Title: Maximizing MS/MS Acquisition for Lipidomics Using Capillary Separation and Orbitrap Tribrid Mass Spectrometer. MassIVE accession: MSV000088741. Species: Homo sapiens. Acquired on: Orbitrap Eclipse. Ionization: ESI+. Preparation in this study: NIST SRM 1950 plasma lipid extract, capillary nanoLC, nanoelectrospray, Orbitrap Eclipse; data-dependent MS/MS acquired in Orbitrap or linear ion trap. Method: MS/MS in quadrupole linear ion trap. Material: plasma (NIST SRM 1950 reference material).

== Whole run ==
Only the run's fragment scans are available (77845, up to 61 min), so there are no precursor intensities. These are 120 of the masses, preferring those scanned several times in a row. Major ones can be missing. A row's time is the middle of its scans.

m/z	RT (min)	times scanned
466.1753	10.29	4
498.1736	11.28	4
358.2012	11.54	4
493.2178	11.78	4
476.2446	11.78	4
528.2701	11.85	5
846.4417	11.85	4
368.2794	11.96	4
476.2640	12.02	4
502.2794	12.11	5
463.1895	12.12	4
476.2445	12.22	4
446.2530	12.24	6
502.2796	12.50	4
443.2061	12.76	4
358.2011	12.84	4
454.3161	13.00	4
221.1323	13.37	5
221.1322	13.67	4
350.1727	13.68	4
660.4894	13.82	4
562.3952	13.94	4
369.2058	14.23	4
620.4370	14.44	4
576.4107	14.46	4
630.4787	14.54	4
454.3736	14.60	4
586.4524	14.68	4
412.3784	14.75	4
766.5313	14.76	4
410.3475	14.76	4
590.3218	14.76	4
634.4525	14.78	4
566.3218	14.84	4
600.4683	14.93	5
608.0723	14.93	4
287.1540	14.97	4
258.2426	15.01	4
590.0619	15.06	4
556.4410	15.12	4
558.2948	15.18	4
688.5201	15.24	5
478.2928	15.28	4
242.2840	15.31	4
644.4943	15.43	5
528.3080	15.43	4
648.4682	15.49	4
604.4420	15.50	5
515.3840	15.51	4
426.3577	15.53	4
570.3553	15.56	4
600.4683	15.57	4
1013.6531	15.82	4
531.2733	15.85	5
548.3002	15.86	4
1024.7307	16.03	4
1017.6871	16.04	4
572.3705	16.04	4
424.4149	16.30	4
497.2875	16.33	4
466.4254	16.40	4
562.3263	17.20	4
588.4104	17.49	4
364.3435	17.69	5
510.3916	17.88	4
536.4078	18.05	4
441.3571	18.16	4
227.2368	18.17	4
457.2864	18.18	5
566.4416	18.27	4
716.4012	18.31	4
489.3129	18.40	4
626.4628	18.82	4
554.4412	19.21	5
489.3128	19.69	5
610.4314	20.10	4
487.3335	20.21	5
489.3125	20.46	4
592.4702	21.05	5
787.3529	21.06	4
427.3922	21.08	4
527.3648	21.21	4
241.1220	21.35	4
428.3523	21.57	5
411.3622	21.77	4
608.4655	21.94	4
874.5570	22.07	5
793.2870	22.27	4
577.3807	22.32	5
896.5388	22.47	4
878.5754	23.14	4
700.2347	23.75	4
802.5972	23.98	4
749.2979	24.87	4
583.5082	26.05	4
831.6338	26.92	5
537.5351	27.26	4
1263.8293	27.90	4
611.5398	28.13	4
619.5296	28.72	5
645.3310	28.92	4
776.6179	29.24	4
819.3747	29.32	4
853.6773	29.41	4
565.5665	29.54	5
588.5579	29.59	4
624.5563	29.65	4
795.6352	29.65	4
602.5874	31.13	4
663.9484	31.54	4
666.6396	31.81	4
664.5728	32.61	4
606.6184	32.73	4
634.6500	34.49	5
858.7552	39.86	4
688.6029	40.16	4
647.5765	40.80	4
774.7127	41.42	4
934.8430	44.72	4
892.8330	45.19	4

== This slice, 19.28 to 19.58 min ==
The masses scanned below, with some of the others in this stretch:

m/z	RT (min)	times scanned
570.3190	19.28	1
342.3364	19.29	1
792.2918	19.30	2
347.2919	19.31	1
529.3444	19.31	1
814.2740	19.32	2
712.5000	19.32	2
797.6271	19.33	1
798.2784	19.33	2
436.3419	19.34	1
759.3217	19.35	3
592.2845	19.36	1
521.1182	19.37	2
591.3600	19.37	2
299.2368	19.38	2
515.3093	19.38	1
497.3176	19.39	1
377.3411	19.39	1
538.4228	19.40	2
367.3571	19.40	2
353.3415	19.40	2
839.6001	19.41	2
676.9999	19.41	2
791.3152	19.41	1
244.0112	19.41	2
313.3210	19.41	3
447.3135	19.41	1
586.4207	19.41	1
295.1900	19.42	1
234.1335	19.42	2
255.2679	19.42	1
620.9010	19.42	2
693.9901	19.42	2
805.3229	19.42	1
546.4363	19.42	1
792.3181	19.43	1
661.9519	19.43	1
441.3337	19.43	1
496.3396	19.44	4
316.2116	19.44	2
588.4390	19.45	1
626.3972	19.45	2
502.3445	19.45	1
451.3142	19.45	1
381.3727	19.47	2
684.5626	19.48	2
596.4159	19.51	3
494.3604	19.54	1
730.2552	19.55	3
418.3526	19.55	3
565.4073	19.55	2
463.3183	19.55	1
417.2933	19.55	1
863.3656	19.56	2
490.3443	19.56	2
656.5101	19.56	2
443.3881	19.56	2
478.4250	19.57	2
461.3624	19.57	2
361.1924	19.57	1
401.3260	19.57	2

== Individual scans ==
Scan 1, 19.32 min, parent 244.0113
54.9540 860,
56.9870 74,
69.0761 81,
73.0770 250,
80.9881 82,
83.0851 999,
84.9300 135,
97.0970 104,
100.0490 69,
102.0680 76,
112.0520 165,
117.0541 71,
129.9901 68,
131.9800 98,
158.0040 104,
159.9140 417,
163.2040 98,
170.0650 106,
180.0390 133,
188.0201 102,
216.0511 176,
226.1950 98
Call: No formula scored well. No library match.

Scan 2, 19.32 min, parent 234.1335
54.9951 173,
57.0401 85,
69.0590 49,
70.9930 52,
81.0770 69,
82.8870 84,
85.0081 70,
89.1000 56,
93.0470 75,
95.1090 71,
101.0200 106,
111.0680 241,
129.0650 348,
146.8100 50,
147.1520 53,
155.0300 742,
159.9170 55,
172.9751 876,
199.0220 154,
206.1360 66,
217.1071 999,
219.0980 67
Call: Losses from the precursor: NH3 to 217.1071. No formula scored well. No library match.

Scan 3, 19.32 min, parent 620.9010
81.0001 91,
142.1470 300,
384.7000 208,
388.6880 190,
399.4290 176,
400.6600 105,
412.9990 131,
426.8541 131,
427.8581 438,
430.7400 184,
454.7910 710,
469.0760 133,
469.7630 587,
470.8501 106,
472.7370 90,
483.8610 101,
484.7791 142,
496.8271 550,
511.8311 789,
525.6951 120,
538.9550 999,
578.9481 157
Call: Reads as inorganic or metal-containing ion. Confidence 0.65.

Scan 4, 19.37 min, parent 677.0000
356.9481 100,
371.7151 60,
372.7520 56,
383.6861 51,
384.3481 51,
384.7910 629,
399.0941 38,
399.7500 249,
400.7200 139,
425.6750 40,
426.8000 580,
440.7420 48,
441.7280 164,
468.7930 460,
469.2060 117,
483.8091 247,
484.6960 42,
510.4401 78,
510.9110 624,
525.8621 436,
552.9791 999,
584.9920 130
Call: Reads as inorganic or metal-containing ion. Confidence 0.65.

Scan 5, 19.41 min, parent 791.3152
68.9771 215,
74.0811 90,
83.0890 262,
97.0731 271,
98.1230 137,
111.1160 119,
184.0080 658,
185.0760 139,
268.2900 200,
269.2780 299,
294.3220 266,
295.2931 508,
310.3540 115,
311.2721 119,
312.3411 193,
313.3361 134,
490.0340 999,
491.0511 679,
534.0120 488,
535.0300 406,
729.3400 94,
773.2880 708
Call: No formula scored well. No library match.

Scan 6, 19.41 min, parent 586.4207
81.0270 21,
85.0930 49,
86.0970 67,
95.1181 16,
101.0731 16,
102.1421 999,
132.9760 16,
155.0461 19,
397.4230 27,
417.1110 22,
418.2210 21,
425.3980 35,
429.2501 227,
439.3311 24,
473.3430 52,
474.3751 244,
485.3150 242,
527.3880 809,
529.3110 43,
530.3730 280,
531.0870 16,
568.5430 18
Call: Composition C30H62NNaO6P+; not identified further. Another ion of the same compound would help confirm this.

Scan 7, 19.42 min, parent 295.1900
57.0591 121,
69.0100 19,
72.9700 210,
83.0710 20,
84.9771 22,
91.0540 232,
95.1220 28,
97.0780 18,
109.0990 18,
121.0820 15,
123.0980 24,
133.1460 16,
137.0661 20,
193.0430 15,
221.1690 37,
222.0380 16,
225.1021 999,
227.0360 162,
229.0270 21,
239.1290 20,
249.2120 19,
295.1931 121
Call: Reads as siloxane background ion. This scan alone may not settle the call. Confidence 0.93.

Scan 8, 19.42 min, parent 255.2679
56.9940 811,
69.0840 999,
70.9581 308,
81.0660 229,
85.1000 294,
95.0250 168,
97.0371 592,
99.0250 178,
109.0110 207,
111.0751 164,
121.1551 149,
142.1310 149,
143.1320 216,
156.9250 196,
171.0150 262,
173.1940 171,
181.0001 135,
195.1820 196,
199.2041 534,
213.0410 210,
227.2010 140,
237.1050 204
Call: Losses from the precursor: C4H8 to 199.2041. No formula scored well. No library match.

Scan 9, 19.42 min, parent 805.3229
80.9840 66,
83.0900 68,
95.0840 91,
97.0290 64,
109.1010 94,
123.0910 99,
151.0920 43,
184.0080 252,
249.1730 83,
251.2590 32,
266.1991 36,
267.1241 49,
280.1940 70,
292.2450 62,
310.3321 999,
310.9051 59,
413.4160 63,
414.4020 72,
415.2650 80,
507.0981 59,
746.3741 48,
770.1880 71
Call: No formula scored well. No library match.

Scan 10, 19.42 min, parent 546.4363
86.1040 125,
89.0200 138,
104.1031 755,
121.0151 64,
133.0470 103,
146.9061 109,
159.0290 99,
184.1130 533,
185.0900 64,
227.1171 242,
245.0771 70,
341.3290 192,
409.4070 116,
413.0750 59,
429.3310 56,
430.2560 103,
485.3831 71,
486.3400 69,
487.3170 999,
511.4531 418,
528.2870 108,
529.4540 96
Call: Ion formula probably C30H60NO7+. Some main peaks are unassigned, so the spectrum may be mixed.

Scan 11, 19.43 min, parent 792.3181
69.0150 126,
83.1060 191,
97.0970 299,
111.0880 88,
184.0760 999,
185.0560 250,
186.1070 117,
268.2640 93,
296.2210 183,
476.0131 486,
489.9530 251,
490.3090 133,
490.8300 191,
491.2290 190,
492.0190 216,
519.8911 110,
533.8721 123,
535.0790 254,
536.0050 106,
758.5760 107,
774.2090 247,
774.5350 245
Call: No formula scored well. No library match.

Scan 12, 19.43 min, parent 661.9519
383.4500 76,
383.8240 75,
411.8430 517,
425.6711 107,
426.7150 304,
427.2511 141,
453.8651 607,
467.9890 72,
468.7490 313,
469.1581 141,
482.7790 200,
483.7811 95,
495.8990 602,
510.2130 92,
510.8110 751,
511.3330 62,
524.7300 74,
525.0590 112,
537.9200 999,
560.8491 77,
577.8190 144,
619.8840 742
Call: Reads as inorganic or metal-containing ion. Confidence 0.65.

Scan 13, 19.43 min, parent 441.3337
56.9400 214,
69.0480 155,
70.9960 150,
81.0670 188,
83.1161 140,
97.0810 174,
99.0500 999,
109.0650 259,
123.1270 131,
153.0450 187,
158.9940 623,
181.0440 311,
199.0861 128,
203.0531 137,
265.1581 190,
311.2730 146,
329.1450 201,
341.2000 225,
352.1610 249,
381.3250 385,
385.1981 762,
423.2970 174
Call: No formula scored well. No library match.

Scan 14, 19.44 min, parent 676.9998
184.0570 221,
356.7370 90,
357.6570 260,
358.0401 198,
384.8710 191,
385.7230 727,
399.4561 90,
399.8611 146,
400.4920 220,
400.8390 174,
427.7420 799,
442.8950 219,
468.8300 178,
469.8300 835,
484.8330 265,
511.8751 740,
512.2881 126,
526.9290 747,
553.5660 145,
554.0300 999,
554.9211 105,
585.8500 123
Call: Reads as inorganic or metal-containing ion. Confidence 0.65.

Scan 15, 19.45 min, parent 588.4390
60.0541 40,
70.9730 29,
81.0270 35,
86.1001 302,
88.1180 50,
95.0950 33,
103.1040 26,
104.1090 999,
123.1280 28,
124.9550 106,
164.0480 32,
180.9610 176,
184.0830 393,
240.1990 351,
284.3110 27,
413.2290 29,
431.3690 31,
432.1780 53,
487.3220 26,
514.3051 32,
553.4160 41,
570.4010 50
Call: Ion formula probably C32H63NO6P+.

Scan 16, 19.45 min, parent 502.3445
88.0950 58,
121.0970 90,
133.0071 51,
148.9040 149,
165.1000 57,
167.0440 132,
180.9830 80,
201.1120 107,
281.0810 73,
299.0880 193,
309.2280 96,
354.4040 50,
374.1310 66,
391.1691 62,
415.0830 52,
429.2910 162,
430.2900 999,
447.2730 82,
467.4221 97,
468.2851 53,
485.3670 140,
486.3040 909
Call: No formula scored well. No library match.

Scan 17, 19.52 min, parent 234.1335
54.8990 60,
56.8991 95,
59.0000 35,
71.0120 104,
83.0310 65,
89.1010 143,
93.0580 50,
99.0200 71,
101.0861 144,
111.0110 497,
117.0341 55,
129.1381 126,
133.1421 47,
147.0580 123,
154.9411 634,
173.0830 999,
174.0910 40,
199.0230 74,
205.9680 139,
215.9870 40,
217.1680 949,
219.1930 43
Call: No formula scored well. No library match.

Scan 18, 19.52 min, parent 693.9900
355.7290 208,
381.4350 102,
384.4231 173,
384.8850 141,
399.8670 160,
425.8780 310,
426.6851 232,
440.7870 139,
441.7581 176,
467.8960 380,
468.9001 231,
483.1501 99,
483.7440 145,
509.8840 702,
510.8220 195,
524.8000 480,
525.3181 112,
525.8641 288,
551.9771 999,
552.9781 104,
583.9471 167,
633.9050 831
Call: Reads as inorganic or metal-containing ion. Confidence 0.65.

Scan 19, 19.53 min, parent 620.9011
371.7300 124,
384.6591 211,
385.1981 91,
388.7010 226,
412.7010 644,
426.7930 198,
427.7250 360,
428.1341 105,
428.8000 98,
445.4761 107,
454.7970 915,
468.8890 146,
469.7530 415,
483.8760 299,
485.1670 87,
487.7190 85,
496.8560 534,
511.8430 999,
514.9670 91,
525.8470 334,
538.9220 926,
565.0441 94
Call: Reads as inorganic or metal-containing ion. Confidence 0.65.

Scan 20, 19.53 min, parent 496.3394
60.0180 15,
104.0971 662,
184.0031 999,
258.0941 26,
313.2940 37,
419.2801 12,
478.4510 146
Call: Ion formula probably C24H51NO7P+.

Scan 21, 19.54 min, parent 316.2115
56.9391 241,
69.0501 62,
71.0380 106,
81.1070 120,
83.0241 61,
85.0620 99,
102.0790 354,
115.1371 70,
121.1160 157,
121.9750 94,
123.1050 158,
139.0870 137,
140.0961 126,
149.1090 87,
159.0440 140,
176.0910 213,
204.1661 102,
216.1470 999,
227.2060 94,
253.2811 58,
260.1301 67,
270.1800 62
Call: Ion formula probably C16H30NO5+. This scan alone may not settle the call.

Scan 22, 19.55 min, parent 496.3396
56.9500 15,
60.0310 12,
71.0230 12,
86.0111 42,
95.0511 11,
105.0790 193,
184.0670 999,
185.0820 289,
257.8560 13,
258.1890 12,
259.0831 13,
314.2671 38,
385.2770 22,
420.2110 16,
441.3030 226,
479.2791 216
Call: Ion formula probably C24H51NO7P+. Some main peaks are unassigned, so the spectrum may be mixed.

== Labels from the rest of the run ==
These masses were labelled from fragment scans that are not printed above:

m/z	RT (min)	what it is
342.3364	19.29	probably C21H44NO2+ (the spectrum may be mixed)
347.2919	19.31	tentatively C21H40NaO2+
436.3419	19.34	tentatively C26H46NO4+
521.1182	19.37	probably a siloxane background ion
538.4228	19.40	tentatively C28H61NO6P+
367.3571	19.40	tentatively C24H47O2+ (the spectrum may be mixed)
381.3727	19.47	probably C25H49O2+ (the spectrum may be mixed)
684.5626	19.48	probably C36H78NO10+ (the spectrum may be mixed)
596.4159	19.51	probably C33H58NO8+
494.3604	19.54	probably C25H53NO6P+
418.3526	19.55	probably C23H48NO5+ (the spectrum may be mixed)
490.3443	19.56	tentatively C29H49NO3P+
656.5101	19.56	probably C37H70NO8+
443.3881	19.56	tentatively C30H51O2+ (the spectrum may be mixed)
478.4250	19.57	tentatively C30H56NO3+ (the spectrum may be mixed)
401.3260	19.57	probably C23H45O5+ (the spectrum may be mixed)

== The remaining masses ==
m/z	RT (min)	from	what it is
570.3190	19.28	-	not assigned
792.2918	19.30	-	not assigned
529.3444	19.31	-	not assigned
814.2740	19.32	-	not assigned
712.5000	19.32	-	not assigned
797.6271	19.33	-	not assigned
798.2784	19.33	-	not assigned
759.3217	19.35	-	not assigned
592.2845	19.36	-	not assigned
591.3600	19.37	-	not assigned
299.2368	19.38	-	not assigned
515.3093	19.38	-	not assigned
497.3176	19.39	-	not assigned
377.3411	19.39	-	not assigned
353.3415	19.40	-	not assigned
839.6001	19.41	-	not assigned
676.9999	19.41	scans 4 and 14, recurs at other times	probably an inorganic or metal-containing ion (perhaps background, or a peak's tail)
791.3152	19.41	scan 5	not assigned
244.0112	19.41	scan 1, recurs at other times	not assigned (perhaps background, or a peak's tail)
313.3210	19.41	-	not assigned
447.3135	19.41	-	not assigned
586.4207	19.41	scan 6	probably C30H62NNaO6P+
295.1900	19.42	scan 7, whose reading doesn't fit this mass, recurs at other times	not assigned (perhaps background, or a peak's tail)
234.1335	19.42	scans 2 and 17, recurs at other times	not assigned (perhaps background, or a peak's tail)
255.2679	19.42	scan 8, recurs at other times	not assigned (perhaps background, or a peak's tail)
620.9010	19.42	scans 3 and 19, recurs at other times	probably an inorganic or metal-containing ion (perhaps background, or a peak's tail)
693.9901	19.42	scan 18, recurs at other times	probably an inorganic or metal-containing ion (perhaps background, or a peak's tail)
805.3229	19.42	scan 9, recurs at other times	not assigned (perhaps background, or a peak's tail)
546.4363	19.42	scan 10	tentatively C30H60NO7+ (the spectrum may be mixed)
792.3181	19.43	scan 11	not assigned
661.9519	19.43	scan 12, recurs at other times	probably an inorganic or metal-containing ion (perhaps background, or a peak's tail)
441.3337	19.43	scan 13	not assigned
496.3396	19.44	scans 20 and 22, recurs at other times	tentatively C24H51NO7P+ (perhaps background, or a peak's tail)
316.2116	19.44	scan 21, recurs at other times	tentatively C16H30NO5+ (perhaps background, or a peak's tail)
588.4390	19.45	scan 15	tentatively C32H63NO6P+
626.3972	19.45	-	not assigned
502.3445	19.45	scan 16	not assigned
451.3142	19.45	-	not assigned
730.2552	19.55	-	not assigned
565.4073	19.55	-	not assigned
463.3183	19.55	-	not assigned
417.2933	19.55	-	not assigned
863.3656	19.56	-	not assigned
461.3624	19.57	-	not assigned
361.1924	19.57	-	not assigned